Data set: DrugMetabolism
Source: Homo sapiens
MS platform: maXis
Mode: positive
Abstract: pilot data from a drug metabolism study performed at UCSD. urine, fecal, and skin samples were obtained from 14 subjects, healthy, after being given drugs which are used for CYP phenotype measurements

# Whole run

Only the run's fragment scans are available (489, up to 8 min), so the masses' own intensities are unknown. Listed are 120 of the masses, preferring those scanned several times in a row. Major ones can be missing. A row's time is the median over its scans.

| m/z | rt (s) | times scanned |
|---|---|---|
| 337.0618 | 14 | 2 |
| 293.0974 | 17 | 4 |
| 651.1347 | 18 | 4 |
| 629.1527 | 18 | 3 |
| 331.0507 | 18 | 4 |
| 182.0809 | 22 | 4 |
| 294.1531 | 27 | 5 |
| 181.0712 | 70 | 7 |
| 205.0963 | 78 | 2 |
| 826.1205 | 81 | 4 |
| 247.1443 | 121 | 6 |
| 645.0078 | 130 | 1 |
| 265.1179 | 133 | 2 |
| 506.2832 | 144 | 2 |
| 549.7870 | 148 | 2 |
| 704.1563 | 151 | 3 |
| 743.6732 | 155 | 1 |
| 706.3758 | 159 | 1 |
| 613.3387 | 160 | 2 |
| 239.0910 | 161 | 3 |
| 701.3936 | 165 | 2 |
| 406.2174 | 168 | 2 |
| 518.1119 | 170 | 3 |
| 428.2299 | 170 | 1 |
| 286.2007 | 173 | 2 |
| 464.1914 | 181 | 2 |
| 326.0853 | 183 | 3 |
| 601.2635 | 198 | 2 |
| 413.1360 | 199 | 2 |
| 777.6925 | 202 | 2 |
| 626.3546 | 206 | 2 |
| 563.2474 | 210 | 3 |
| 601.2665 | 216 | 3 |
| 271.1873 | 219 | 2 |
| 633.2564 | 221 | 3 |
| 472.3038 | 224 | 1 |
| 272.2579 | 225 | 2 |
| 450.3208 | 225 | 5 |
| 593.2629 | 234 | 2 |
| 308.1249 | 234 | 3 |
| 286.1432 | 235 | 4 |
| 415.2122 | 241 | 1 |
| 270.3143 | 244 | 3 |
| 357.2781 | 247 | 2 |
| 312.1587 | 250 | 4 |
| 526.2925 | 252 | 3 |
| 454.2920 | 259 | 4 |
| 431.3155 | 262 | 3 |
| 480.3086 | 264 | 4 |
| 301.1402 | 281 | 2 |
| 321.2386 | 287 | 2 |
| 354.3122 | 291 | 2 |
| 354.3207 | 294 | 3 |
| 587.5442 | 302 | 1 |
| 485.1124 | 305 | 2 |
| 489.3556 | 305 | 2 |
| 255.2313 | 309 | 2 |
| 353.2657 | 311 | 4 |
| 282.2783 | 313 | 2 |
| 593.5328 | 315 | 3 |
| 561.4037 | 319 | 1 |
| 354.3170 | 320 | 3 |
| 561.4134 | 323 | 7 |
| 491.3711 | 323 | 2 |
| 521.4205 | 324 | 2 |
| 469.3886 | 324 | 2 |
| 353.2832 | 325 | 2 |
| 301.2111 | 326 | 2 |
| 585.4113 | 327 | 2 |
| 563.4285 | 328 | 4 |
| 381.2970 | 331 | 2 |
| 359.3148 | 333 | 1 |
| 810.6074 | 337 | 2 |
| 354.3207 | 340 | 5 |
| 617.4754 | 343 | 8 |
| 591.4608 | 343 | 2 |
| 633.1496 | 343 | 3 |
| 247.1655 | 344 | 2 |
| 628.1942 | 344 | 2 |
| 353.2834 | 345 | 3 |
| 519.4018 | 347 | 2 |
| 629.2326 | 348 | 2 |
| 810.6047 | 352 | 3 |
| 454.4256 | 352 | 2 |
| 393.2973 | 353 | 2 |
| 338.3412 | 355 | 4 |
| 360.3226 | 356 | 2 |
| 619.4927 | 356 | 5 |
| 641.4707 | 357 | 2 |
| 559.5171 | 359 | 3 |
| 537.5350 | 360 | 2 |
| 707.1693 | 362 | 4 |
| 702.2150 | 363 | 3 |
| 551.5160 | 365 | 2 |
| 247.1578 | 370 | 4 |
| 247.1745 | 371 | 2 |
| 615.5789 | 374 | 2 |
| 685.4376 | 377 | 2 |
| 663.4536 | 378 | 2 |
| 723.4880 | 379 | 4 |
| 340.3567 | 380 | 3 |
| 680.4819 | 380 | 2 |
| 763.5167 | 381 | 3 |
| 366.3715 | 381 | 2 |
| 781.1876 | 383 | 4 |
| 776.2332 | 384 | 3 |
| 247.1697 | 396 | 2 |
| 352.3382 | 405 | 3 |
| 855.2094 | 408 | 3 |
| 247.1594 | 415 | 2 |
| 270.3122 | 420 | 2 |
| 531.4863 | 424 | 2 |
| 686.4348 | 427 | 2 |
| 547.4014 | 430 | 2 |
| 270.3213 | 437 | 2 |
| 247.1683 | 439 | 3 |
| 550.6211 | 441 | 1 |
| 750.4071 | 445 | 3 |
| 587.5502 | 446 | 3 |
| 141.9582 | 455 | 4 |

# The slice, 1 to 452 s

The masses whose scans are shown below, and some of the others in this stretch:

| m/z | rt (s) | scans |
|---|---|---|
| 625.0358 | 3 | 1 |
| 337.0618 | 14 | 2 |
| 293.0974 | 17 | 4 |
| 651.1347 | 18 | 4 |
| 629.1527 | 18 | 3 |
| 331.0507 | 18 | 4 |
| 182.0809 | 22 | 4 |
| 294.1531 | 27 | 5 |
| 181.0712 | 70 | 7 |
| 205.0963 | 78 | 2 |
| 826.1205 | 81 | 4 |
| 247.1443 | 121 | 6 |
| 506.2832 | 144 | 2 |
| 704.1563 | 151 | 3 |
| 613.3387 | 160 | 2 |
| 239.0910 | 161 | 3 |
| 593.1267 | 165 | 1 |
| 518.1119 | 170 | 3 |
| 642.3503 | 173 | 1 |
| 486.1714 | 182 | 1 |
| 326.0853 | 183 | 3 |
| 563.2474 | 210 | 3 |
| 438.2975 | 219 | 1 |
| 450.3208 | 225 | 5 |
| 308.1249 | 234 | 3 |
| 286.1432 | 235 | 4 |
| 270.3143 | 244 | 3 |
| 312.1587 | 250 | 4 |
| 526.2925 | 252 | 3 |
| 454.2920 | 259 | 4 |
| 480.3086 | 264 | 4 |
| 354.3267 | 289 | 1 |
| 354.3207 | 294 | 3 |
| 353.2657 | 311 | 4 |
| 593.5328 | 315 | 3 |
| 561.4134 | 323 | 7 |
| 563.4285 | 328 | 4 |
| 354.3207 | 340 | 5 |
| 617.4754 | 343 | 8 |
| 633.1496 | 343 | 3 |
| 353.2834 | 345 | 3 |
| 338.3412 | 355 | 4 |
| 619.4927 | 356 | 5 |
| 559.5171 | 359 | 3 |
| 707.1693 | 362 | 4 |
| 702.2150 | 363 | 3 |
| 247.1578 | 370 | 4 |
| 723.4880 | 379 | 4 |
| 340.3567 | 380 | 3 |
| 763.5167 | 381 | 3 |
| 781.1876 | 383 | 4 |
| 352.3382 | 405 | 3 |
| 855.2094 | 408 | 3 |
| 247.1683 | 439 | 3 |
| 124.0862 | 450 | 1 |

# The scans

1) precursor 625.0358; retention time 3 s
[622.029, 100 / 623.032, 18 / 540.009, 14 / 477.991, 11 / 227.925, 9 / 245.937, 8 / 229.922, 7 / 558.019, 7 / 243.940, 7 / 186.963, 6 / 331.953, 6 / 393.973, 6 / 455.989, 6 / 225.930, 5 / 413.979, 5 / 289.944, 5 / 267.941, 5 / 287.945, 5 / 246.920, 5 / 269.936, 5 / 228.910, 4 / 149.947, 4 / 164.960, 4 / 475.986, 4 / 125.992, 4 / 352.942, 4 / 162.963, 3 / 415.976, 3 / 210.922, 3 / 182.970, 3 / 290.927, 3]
Likely inorganic or metal-containing ion.

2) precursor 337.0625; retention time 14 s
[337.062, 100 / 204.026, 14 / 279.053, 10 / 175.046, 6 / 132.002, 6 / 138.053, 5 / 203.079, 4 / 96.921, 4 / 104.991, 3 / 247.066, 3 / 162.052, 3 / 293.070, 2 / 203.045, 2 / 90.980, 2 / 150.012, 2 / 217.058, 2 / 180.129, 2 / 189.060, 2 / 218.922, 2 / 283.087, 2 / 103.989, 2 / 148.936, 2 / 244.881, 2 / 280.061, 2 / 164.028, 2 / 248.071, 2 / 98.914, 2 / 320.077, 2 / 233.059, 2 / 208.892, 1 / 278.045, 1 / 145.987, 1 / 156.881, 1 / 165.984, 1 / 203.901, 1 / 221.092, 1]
Best ion formula, uncertain: C10H9N8O6+. This scan alone may not settle the call.

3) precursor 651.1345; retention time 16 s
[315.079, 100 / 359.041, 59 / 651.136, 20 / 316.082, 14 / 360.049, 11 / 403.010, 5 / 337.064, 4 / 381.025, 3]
Formula candidates: C30H28NaO15+ 0.10.

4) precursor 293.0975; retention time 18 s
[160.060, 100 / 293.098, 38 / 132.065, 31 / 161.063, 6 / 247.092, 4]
EDTA, C10H16N2O8, [M+H]+, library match (level 2). SMILES O=C(O)CN(CCN(CC(=O)O)CC(=O)O)CC(=O)O A positional isomer or stereoisomer could give the same spectrum.
Peak assignments:
- m/z 293.098 precursor
- m/z 247.092 C9H15N2O6+ (loss of CH2O2)
- m/z 160.060 C6H10NO4+ (*CCN(CC(=O)O)CC(=O)O)
- m/z 132.065 C5H10NO3+ (loss of C5H7NO5)

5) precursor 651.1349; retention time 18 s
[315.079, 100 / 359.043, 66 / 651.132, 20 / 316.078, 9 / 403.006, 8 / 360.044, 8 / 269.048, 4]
Formula candidates: C32H27O15+ 0.39.

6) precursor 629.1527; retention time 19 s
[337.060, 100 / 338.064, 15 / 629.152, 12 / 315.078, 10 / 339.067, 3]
Formula candidates: C30H29O15+ 0.18.

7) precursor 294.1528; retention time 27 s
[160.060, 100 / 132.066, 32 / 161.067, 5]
Likely formula C12H23NO7 ([M+H]+, ion C12H24NO7+).
Peak assignments:
- m/z 160.060 C6H10NO4+ (loss of C6H14O3)
- m/z 132.066 C5H10NO3+ (loss of C7H14O4)

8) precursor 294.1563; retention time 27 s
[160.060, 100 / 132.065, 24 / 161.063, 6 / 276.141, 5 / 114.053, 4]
Likely formula C12H23NO7 ([M+H]+, ion C12H24NO7+).
Peak assignments:
- m/z 276.141 C12H22NO6+ (loss of H2O)
- m/z 160.060 C6H10NO4+ (loss of C6H14O3)
- m/z 132.065 C5H10NO3+ (loss of C7H14O4)
- m/z 114.053 C5H8NO2+ (loss of C7H16O5)

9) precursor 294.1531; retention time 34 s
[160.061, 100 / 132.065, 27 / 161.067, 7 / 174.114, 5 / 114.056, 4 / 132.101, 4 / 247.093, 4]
Likely formula C12H23NO7 ([M+H]+, ion C12H24NO7+).
Peak assignments:
- m/z 160.061 C6H10NO4+ (loss of C6H14O3)
- m/z 132.101 C6H14NO2+ (loss of C6H10O5)
- m/z 132.065 C5H10NO3+ (loss of C7H14O4)

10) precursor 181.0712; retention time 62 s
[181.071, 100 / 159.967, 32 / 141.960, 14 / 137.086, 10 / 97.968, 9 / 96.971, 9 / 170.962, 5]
Likely inorganic or metal-containing ion.

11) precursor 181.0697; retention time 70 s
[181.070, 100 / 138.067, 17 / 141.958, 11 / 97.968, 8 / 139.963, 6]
The ion is C7H9N4O2+. This scan alone may not settle the call.

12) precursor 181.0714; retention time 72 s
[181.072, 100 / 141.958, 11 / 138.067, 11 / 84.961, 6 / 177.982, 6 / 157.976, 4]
The ion is C7H9N4O2+. This scan alone may not settle the call.

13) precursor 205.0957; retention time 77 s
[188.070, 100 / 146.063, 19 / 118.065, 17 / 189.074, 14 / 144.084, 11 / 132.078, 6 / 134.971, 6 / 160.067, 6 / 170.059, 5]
Tentatively Tryptophan, NC(Cc1c[nH]c2ccccc12)C(=O)O (C11H12N2O2, [M+H]+). This scan alone may not settle the call.
Possible structures for C11H12N2O2 [M+H]+ (probability):
- Tryptophan, NC(Cc1c[nH]c2ccccc12)C(=O)O (0.68)
- other (0.32)
Peak assignments:
- m/z 188.070 C11H10NO2+ (loss of NH3)
- m/z 170.059 C11H8NO+ (loss of H2O + NH3)
- m/z 118.065 C8H8N+ (loss of C3H5NO2)

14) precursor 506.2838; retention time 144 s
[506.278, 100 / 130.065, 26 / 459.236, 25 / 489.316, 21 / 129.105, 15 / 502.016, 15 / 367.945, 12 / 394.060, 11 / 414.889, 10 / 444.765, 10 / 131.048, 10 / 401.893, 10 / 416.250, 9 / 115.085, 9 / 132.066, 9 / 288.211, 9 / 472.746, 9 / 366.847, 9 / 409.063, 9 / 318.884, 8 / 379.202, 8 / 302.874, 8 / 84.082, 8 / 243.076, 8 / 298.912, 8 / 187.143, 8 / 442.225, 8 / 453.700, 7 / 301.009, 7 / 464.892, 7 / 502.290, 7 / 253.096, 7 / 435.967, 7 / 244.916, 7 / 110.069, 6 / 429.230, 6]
Fragments with one fitting formula: 130.065 C9H8N+, 115.085 C5H11N2O+, 84.082 C5H10N+. Often a marker: 130.065 (indole methylene), 84.082 (lysine or pipecolate immonium); isomers are possible.

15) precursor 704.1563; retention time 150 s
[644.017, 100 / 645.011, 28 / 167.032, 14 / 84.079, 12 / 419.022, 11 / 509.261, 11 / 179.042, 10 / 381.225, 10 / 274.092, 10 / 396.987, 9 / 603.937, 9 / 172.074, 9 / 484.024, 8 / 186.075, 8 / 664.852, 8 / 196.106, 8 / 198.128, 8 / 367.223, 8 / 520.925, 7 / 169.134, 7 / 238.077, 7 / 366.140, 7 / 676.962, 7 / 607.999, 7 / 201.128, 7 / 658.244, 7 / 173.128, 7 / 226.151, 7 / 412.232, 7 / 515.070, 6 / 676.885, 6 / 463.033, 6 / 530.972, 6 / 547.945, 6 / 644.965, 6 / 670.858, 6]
Fragments with one fitting formula: 169.134 C9H17N2O+, 84.079 C5H10N+.

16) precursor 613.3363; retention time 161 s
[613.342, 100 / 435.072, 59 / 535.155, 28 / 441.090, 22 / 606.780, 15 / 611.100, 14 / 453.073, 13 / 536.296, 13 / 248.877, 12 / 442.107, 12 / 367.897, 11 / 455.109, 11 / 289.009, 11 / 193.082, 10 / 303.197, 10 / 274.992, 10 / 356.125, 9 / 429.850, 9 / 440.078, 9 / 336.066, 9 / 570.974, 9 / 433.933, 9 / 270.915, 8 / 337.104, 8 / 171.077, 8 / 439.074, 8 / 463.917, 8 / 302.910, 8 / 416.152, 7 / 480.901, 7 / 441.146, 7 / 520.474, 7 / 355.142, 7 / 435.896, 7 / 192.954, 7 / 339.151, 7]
Best ion formula, uncertain: C26H54NaO14+. Another ion of the same compound would help confirm this. Some main peaks are unassigned, so the spectrum may be mixed.

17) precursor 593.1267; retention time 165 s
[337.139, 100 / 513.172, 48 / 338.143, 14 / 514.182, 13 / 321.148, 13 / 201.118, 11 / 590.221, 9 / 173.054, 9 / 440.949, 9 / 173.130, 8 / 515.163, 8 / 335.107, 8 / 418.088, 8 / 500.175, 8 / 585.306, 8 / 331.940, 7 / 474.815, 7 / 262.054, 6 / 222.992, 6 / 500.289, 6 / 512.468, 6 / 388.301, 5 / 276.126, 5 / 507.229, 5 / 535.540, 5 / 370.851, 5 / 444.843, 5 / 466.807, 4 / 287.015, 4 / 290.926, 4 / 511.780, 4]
Best ion formula, uncertain: C25H30NaO13S+. This scan alone may not settle the call.
Peak assignments:
- m/z 513.172 C25H30NaO10+ (loss of SO3)

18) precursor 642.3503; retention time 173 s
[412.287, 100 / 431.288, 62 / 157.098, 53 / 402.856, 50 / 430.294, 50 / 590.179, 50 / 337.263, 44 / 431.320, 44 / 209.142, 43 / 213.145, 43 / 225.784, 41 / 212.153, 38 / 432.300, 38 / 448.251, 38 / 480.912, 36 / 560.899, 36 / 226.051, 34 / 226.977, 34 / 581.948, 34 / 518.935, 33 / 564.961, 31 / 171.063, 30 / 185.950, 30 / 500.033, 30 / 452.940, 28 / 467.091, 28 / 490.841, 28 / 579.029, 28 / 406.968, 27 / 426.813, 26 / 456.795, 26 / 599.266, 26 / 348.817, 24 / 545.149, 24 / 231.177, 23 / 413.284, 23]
The ion is C32H52NO12+. This scan alone may not settle the call. Some main peaks are unassigned, so the spectrum may be mixed.

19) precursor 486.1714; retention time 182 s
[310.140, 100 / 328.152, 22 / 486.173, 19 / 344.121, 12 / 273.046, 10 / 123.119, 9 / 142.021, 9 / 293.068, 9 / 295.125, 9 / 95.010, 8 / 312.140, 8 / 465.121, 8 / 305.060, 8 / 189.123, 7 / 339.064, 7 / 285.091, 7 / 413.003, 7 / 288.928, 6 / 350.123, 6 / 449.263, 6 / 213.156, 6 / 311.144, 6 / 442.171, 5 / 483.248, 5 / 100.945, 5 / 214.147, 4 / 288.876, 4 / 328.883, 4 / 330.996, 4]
Likely formula C23H29NO9 ([M+Na]+, ion C23H29NNaO9+). Likely class: Organooxygen compounds. Another ion of the same compound would help confirm this.
Peak assignments:
- m/z 486.173 precursor
- m/z 310.140 C17H21NNaO3+ (loss of C6H8O6)
- m/z 305.060 C13H14NaO7+ (loss of C10H15NO2)
- m/z 189.123 C11H18NaO+
- m/z 95.010 C3H4NaO2+

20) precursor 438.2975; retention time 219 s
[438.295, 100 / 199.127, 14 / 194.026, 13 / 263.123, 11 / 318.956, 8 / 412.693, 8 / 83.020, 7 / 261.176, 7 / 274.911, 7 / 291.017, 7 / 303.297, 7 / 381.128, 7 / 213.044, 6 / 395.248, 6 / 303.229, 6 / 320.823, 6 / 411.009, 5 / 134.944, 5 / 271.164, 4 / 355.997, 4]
The ion is C26H41NNaO3+. Another ion of the same compound would help confirm this.

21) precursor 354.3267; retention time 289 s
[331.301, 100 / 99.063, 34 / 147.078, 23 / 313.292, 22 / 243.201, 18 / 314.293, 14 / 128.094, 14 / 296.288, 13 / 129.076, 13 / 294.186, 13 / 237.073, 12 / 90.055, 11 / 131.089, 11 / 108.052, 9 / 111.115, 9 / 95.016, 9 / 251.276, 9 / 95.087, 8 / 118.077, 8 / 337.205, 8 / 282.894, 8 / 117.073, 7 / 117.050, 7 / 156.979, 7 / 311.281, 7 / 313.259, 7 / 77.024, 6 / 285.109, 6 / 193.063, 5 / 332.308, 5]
Fragments with one fitting formula: 111.115 C8H15+, 90.055 C3H8NO2+.

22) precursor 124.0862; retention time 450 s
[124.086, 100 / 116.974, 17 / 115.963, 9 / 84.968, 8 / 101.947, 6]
Best ion formula, uncertain: C6H10N3+.

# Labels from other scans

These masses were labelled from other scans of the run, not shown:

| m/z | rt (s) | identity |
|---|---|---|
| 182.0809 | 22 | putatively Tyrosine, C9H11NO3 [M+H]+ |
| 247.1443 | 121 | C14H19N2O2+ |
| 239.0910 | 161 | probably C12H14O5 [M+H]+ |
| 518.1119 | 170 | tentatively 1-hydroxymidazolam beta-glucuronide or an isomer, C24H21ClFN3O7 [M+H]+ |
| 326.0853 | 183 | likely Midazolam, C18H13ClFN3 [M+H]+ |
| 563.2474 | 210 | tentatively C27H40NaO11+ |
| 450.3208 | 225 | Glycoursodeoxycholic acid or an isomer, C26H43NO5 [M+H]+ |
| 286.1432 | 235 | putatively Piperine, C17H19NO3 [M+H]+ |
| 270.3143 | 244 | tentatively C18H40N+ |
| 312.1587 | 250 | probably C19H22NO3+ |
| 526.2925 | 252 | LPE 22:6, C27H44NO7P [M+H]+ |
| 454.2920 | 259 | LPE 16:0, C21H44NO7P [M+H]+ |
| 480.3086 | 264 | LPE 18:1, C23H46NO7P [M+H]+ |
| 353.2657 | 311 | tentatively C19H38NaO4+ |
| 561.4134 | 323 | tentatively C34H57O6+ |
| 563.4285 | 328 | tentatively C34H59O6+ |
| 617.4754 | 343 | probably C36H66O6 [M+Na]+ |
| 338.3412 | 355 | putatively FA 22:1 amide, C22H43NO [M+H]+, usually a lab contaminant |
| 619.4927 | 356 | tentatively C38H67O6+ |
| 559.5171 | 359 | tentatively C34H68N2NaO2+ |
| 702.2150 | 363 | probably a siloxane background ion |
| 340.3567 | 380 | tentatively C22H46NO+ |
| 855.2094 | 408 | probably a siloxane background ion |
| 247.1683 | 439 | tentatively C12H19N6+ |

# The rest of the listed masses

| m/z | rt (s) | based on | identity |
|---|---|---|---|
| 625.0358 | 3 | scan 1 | probably an inorganic or metal-containing ion |
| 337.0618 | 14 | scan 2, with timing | tentatively C10H9N8O6+, though it may just be [M+2Na-H]+ of the molecule that gives 293.0974 (putatively EDTA), usually a lab contaminant |
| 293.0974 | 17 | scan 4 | putatively EDTA, C10H16N2O8 [M+H]+, usually a lab contaminant |
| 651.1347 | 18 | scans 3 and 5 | unlabelled |
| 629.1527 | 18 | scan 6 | unlabelled |
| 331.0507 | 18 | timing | probably [M+K]+ of the molecule that gives 293.0974 (putatively EDTA), usually a lab contaminant |
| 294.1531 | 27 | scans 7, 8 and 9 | probably C12H23NO7 [M+H]+ |
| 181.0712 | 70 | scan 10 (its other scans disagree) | probably an inorganic or metal-containing ion |
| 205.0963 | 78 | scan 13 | tentatively Tryptophan, C11H12N2O2 [M+H]+ |
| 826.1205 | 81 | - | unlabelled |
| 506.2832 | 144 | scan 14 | unlabelled |
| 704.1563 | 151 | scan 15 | unlabelled |
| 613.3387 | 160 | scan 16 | tentatively C26H54NaO14+ (the spectrum may be mixed) |
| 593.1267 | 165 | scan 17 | tentatively C25H30NaO13S+ |
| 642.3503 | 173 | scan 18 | probably C32H52NO12+ (the spectrum may be mixed) |
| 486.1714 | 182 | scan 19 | probably C23H29NO9 [M+Na]+ |
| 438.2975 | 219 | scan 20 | probably C26H41NNaO3+ |
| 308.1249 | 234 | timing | probably [M+Na]+ of the molecule that gives 286.1432 (putatively Piperine) |
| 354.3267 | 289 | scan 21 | unlabelled |
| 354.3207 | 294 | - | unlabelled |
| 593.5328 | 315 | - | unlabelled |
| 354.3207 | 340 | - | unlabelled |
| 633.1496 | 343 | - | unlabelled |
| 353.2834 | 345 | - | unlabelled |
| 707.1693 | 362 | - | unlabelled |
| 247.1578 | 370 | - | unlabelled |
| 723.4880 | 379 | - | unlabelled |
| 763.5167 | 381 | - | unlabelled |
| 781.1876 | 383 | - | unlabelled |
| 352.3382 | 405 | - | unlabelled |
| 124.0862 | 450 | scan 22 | tentatively C6H10N3+ |

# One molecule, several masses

- At 17 s, 2 masses probably come from one molecule, putatively EDTA (C10H16N2O8), usually a lab contaminant: 293.0974 [M+H]+ and 331.0507 [M+K]+.
- At 235 s, 2 masses probably come from one molecule, putatively Piperine (C17H19NO3): 286.1432 [M+H]+ and 308.1249 [M+Na]+.